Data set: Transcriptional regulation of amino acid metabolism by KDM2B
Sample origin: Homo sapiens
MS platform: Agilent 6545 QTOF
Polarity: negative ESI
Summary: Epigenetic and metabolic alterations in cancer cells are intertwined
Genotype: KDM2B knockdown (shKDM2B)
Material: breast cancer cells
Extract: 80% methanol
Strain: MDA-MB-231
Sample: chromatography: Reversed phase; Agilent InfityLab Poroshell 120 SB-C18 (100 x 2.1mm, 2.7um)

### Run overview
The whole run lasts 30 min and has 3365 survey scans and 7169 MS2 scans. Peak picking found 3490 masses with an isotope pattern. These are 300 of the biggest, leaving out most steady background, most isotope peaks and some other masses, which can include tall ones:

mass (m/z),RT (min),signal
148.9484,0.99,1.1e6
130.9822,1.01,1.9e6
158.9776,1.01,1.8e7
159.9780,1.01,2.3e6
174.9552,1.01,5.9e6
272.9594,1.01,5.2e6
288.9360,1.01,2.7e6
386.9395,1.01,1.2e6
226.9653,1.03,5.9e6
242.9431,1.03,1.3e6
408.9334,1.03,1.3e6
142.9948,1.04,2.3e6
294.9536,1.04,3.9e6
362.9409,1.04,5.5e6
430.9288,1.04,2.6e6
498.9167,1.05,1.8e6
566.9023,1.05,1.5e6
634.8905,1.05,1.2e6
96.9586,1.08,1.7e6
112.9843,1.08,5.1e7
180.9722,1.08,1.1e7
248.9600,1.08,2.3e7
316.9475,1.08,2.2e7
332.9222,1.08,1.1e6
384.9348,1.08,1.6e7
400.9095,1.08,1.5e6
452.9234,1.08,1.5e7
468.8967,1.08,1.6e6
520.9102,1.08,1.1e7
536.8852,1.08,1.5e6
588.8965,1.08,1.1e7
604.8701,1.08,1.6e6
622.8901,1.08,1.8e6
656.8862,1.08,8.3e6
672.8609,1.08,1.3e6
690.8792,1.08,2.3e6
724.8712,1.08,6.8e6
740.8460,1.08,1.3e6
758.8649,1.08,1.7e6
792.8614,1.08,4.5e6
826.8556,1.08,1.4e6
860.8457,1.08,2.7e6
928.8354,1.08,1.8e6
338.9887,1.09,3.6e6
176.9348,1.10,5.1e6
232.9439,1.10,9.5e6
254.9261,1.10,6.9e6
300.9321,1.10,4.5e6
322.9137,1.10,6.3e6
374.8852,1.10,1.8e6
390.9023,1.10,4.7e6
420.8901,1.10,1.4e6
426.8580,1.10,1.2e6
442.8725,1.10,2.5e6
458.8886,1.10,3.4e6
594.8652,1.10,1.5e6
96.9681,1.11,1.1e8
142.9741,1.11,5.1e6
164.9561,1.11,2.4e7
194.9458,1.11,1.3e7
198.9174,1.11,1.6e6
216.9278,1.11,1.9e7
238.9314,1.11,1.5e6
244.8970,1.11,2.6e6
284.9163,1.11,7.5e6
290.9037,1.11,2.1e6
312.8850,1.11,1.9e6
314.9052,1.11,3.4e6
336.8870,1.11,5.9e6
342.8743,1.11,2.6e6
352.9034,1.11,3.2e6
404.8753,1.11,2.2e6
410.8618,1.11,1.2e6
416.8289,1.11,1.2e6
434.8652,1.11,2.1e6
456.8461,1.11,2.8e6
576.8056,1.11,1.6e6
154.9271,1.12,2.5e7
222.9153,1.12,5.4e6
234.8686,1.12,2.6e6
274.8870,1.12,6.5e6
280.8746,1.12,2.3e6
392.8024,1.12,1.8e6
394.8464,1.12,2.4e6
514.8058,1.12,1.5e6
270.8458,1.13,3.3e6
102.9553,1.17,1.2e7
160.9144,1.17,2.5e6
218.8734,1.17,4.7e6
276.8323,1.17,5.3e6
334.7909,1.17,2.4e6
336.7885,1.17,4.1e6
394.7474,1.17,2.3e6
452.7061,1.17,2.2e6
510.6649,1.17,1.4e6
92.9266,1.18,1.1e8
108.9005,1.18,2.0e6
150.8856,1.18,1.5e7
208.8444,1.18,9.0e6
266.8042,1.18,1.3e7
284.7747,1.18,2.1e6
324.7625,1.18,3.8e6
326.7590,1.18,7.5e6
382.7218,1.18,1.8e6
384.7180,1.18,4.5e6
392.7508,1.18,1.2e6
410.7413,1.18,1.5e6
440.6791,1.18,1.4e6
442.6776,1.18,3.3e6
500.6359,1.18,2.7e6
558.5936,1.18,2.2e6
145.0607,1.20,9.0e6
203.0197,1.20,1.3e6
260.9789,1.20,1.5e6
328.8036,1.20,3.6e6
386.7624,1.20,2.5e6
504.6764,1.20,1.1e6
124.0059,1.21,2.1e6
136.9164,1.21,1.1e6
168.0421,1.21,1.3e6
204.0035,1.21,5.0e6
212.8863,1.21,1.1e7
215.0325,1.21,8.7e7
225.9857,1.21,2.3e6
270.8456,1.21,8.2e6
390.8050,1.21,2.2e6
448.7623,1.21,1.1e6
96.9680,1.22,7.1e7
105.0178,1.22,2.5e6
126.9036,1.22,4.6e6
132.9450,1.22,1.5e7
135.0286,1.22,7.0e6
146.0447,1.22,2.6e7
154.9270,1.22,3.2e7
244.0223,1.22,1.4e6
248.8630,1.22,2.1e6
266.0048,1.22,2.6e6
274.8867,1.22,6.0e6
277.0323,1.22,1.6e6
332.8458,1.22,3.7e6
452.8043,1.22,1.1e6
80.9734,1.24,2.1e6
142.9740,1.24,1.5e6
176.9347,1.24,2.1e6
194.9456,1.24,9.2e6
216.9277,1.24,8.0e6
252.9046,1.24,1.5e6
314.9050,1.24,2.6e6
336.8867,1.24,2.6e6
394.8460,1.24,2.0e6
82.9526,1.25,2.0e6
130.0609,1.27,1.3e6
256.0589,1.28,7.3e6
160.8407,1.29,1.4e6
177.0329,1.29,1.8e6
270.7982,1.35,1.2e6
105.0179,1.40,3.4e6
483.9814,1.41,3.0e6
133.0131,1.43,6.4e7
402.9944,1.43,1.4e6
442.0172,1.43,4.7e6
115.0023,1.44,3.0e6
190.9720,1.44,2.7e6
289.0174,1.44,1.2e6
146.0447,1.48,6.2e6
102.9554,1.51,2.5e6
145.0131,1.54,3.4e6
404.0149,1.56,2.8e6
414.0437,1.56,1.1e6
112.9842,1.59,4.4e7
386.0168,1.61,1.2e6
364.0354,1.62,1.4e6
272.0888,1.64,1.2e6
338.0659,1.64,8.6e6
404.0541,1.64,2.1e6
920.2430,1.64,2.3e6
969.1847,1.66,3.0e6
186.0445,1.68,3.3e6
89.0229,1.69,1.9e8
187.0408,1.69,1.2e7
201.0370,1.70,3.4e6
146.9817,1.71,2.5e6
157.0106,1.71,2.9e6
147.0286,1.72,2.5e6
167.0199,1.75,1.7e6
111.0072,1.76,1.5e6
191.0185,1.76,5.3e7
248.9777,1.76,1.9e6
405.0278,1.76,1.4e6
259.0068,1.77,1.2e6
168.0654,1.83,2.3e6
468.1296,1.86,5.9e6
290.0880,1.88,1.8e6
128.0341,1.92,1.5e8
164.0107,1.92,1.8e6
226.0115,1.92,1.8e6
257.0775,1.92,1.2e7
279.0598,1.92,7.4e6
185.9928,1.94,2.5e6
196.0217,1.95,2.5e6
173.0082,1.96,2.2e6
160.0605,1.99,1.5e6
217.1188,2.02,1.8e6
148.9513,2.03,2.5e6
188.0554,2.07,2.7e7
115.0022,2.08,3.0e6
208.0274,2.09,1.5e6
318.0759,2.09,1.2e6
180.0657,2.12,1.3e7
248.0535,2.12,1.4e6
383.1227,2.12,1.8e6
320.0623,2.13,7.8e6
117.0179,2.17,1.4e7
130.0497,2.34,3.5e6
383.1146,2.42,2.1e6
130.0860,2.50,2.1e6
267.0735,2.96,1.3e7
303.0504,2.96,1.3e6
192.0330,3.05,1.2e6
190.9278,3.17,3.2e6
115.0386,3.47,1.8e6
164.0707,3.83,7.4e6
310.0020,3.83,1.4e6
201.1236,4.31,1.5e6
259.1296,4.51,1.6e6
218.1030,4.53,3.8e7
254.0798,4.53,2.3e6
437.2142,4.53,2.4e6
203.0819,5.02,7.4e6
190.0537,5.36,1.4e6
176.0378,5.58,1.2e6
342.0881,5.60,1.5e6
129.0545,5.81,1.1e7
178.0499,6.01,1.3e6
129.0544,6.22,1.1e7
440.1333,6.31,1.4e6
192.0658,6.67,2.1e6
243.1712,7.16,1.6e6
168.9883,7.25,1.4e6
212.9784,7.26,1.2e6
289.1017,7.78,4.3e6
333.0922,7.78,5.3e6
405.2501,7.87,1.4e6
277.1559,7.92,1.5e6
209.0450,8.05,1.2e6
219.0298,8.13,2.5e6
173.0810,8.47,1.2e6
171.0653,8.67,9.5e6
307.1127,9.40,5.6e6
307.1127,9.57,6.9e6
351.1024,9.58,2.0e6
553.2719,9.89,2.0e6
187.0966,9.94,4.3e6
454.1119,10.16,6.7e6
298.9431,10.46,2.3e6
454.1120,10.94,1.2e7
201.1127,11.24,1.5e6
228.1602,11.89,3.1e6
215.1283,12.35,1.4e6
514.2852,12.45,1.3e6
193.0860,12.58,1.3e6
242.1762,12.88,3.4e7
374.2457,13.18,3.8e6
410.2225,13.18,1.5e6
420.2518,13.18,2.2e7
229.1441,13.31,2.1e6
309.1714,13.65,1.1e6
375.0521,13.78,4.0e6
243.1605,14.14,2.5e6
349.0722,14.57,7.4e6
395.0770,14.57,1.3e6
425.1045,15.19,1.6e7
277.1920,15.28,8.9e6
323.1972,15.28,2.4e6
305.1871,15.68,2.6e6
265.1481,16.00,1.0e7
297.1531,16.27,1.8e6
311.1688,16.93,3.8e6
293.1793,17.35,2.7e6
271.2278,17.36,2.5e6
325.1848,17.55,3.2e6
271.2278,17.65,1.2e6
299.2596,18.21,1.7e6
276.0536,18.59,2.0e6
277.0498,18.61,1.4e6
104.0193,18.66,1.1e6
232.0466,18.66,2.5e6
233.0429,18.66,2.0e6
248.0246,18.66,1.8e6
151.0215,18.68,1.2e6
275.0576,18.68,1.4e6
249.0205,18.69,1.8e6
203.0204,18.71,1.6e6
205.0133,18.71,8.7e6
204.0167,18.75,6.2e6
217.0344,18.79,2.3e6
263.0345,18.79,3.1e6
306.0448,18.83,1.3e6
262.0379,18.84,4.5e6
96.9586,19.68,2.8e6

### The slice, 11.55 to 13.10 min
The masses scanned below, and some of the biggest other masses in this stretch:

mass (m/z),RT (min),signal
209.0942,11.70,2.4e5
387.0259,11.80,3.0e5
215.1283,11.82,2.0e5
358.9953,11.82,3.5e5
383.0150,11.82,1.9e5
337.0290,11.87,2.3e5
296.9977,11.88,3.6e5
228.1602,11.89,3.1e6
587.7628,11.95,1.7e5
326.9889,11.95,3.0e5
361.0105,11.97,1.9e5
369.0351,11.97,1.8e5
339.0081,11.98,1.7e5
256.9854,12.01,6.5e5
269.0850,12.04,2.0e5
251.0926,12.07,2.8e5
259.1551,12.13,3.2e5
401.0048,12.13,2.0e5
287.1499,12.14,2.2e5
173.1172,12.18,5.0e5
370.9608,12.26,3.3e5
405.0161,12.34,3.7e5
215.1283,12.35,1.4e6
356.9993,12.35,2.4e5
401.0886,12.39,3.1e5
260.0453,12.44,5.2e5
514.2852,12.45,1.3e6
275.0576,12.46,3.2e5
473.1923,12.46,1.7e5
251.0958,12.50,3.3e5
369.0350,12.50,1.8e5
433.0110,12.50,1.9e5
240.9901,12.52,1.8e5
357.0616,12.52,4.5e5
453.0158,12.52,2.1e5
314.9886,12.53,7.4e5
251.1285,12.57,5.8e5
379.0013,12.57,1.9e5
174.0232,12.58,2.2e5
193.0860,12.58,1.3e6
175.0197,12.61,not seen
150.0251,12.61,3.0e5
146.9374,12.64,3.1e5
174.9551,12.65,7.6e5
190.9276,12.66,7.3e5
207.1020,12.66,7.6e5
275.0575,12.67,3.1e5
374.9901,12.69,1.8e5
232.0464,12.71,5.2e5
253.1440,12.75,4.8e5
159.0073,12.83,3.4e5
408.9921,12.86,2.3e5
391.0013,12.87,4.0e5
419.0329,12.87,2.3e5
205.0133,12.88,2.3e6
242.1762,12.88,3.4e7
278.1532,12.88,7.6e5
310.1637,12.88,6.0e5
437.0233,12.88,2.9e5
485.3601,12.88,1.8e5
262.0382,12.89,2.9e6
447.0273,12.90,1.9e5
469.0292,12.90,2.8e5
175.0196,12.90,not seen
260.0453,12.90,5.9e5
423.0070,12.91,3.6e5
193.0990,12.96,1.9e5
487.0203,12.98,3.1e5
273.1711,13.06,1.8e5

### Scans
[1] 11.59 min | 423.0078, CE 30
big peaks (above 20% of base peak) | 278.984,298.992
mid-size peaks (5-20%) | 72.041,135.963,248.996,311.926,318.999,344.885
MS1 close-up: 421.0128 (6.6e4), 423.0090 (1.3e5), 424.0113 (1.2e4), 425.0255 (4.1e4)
Candidate ion formulas, none certain: C15H11N4O7S2- 0.10.

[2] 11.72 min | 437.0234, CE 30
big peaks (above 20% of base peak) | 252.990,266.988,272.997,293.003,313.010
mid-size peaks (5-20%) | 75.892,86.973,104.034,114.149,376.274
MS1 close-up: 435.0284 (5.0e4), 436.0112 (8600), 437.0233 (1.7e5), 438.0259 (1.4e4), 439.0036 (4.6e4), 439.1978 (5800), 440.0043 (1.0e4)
Candidate ion formulas, none certain: C13H14N2O13P- 0.16.

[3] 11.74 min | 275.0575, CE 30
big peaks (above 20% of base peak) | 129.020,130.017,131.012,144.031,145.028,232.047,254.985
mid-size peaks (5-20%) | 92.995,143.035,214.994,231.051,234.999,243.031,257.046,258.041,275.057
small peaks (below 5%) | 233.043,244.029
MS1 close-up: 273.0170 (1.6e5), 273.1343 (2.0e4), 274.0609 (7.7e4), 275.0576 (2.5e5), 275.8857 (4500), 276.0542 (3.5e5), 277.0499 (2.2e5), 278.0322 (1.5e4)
Probably not a sample metabolite as such: nickel adduct ion, NiC12H15N3O-. (p = 0.51)

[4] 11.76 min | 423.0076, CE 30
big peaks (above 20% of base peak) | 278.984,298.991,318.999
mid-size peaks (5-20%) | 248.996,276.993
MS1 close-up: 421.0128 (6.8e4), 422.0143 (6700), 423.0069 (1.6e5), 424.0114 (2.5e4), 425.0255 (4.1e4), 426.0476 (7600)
Candidate ion formulas, none certain: C15H11N4O7S2- 0.14.

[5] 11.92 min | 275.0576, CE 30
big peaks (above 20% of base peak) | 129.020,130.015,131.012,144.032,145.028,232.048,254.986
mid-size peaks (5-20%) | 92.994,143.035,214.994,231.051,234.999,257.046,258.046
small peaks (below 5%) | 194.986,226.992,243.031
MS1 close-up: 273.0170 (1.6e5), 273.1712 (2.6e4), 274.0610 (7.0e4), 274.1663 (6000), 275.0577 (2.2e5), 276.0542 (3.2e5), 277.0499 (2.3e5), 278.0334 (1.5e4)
Probably not a sample metabolite as such: nickel adduct ion, NiC12H15N3O-. (p = 0.51)

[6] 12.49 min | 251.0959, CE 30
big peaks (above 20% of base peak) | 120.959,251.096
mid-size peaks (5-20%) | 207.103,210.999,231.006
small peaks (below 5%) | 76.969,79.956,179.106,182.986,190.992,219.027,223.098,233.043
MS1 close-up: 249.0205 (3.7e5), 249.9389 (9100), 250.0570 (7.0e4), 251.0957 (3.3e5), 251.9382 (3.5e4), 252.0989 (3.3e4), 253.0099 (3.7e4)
Losses from the precursor: CO2 to 207.103. Candidate ion formulas, none certain: C10H19O5S- 0.23.

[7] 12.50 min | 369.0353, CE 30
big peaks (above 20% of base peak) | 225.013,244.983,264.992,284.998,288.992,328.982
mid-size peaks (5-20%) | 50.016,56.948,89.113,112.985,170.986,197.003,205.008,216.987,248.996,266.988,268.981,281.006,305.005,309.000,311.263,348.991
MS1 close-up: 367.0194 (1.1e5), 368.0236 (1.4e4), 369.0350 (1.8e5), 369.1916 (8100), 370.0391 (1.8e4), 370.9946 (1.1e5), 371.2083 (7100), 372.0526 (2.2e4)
Candidate ion formulas, none certain: C9H13N4O10S- 0.10.

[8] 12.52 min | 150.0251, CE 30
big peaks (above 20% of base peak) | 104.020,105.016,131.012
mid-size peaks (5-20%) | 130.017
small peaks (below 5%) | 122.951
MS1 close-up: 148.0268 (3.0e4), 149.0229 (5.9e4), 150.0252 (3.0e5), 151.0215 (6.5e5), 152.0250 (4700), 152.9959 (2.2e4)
Losses from the precursor: HF to 130.017, CH2O2 to 104.020.

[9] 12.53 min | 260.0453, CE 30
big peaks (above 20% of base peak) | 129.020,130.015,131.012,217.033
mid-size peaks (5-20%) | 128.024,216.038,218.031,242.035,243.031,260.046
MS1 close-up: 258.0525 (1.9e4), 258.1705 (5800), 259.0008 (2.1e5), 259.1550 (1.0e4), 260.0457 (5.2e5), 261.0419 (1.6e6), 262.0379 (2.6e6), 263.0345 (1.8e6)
Unassigned.

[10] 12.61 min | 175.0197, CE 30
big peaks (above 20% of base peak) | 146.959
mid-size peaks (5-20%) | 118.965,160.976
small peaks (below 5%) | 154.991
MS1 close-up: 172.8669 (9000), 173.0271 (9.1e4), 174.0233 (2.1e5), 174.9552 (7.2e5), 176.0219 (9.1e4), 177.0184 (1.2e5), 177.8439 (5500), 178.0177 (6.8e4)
Likely inorganic or metal-containing ion. (p = 0.80)

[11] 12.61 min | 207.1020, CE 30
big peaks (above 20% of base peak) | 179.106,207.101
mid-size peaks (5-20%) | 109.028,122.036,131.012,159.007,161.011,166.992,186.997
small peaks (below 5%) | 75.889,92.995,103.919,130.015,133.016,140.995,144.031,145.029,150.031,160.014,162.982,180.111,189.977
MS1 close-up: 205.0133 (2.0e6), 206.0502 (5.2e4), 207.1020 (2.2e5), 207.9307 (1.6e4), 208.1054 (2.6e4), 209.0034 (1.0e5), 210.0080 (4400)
Best ion formula, uncertain: C12H15O3-.

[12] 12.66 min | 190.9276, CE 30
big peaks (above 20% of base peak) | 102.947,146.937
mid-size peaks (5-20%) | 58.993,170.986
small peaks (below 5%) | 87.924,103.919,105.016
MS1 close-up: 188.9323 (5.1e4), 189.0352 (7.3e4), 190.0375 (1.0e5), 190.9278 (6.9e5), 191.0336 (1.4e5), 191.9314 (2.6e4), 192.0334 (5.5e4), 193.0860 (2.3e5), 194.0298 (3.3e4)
Likely inorganic or metal-containing ion. (p = 0.80)

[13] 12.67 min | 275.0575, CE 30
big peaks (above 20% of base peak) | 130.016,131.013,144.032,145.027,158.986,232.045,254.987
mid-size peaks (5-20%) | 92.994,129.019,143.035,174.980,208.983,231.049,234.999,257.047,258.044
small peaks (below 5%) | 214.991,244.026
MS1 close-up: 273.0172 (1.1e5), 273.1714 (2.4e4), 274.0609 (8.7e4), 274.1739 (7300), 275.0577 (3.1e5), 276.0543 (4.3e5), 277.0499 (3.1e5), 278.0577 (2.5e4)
Probably not a sample metabolite as such: nickel adduct ion, NiC12H15N3O-. (p = 0.51)

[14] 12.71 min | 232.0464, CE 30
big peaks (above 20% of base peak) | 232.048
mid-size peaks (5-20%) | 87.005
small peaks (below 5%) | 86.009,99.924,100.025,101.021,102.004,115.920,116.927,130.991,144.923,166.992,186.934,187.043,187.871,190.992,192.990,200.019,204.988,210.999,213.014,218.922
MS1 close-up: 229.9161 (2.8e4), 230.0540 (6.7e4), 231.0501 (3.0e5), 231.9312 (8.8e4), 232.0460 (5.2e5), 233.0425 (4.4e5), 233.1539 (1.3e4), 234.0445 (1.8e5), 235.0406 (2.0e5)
Losses from the precursor: CH4O to 200.019.

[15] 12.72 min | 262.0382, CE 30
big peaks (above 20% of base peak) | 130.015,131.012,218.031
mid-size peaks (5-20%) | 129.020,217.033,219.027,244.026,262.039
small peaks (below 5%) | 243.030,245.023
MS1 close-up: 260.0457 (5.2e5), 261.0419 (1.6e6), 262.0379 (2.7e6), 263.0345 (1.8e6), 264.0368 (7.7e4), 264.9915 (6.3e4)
Likely metal adduct ion. (p = 0.60)

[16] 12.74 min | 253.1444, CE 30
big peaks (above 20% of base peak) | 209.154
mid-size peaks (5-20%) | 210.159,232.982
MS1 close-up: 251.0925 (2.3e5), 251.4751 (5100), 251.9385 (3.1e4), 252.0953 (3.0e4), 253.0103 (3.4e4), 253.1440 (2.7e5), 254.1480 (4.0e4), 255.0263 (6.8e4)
[M-H]- of C14H22O4; best candidate, uncertain: C=C1C(=O)OC(CCCCCCCC)C1C(=O)O. (p = 0.67).
Fragment ions: 209.154 C13H21O2-
Chance of each structure for C14H22O4 [M-H]-: C=C1C(=O)OC(CCCCCCCC)C1C(=O)O 0.67; 4-octyl-3,3a,4,6a-tetrahydrofuro[2,3-c]furan-2,6-dione, CCCCCCCCC1OC(=O)C2OC(=O)CC12 0.03; none of these 0.30

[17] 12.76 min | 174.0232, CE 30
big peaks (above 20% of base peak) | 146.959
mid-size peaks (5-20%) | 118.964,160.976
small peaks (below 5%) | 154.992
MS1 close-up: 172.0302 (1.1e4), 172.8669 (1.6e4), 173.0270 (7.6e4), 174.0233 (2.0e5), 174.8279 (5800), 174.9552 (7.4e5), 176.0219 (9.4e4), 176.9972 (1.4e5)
Likely inorganic or metal-containing ion. (p = 0.80)

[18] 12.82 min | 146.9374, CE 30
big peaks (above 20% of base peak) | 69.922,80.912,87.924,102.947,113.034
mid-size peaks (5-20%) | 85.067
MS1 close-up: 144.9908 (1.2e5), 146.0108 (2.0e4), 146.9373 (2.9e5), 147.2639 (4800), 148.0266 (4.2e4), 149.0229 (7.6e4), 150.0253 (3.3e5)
Likely inorganic or metal-containing ion. (p = 0.65)

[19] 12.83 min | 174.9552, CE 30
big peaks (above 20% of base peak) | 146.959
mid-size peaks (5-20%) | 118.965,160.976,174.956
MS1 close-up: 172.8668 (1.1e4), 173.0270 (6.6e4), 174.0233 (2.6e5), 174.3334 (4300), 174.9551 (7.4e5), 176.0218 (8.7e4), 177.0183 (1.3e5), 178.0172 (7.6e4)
Probably not a sample metabolite as such: calcium adduct ion, CaC3H3O6-. (p = 0.89)

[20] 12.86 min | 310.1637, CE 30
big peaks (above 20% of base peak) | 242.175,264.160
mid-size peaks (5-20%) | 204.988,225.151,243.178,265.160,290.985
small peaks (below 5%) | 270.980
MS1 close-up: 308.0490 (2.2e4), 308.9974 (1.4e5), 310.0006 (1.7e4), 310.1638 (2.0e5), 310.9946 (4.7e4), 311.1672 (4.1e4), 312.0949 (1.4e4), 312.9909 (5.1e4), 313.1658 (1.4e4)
Ion formula C14H25NNaO5-; adduct and structure open. Another ion of the same compound would help confirm this.

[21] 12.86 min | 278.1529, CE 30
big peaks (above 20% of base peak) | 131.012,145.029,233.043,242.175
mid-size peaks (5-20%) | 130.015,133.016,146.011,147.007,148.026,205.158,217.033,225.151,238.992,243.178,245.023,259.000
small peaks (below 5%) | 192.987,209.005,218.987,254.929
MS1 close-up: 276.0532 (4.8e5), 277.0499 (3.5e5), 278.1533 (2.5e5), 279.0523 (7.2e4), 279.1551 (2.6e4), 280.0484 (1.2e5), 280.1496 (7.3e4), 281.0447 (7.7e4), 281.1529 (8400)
Ion formula C13H25ClNO3-; adduct and structure open. Another ion of the same compound would help confirm this.

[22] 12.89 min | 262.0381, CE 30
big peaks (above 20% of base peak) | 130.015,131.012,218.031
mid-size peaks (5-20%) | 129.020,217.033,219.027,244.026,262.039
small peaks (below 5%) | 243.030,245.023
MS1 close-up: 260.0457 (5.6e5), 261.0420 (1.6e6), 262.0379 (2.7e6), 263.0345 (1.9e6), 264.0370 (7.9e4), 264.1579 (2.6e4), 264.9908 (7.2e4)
Likely metal adduct ion. (p = 0.60)

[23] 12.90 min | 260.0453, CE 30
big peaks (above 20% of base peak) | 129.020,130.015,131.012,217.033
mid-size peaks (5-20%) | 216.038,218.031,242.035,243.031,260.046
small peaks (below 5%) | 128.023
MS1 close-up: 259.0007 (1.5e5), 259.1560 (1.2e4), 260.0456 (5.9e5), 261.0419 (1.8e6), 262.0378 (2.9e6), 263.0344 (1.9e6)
No annotation.

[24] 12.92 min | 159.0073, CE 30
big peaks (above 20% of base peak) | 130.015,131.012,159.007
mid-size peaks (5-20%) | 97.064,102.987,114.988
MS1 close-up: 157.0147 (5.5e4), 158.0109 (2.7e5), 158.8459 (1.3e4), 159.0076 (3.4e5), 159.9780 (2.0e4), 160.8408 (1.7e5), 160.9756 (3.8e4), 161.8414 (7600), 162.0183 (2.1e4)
Ion C9H3O3-, likely [M-H]- of C9H4O3; structure open. (p = 0.84)

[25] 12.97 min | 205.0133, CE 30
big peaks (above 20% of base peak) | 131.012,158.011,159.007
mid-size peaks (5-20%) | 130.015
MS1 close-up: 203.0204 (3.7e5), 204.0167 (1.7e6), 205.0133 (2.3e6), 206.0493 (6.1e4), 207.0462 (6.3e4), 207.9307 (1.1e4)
Best ion formula, uncertain: C10H5O5-. Another ion of the same compound would help confirm this. (p = 0.72)

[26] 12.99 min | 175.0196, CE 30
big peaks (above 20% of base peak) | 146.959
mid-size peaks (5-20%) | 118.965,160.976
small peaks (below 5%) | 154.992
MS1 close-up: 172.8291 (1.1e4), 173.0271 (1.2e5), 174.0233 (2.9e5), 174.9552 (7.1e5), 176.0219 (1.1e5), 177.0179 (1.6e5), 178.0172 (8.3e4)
Likely inorganic or metal-containing ion. (p = 0.80)

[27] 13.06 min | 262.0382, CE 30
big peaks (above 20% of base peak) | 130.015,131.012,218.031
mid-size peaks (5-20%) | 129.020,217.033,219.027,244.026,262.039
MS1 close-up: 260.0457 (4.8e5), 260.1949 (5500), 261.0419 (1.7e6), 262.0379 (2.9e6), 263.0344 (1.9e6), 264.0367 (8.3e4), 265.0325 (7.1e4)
Likely metal adduct ion. (p = 0.60)

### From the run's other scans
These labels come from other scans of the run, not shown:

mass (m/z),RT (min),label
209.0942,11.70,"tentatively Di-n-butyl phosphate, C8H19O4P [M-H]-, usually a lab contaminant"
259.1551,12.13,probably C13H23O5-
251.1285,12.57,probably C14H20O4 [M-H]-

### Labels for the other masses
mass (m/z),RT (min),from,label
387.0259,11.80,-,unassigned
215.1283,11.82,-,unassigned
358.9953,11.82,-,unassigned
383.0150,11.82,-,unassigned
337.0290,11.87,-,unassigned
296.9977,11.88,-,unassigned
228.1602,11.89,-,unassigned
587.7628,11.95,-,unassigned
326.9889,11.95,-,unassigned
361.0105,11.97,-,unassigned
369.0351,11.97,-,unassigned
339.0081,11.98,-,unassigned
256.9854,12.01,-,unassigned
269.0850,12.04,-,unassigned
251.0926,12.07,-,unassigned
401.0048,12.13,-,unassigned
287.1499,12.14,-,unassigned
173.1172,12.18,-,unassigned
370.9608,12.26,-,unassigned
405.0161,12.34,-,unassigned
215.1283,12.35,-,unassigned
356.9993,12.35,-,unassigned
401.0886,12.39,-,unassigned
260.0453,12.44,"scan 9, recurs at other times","unassigned (perhaps background, or a peak's tail)"
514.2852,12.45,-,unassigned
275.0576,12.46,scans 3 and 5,probably a nickel adduct ion
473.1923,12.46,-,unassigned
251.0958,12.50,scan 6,unassigned
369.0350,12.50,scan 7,unassigned
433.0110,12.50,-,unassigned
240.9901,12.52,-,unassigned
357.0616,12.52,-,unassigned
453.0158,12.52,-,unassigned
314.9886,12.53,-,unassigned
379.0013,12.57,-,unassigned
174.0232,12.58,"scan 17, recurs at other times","probably an inorganic or metal-containing ion (perhaps background, or a peak's tail)"
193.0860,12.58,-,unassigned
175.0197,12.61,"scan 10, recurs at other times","probably an inorganic or metal-containing ion (not in the survey scan, so doubtful) (perhaps background, or a peak's tail)"
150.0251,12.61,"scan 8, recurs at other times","unassigned (perhaps background, or a peak's tail)"
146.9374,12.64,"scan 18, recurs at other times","probably an inorganic or metal-containing ion (perhaps background, or a peak's tail)"
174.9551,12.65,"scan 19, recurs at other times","probably a calcium adduct ion (perhaps background, or a peak's tail)"
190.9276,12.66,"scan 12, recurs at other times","probably an inorganic or metal-containing ion (perhaps background, or a peak's tail)"
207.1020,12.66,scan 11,tentatively C12H15O3-
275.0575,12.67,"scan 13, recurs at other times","probably a nickel adduct ion (perhaps background, or a peak's tail)"
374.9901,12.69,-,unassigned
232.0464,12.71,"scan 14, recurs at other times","unassigned (perhaps background, or a peak's tail)"
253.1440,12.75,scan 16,"tentatively C=C1C(=O)OC(CCCCCCCC)C1C(=O)O, C14H22O4 [M-H]-"
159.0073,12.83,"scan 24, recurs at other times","probably C9H4O3 [M-H]- (perhaps background, or a peak's tail)"
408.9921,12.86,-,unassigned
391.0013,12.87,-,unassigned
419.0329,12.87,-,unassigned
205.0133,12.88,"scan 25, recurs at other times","tentatively C10H5O5- (perhaps background, or a peak's tail)"
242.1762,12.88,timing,probably [M-H]- of the molecule that gives 278.1532 (C13H25NO3)
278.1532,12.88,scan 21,"probably C13H25ClNO3-, which with 242.1762, 310.1637 and 485.3601 fits [M+Cl]- of C13H25NO3"
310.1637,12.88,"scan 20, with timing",probably [M-H+HCOONa]- of the molecule that gives 278.1532 (C13H25NO3)
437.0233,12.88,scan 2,unassigned
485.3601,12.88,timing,probably [2M-H]- of the molecule that gives 278.1532 (C13H25NO3)
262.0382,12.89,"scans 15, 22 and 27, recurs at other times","probably a metal adduct ion (perhaps background, or a peak's tail)"
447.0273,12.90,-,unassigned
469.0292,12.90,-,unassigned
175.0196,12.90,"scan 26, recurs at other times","probably an inorganic or metal-containing ion (not in the survey scan, so doubtful) (perhaps background, or a peak's tail)"
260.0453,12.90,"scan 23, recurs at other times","unassigned (perhaps background, or a peak's tail)"
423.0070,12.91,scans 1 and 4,unassigned
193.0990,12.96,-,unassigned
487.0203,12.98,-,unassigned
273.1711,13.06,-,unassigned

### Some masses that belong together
- At 12.88 min, 4 masses probably come from one molecule, C13H25NO3: 278.1532 [M+Cl]-, 242.1762 [M-H]-, 310.1637 [M-H+HCOONa]- and 485.3601 [2M-H]-.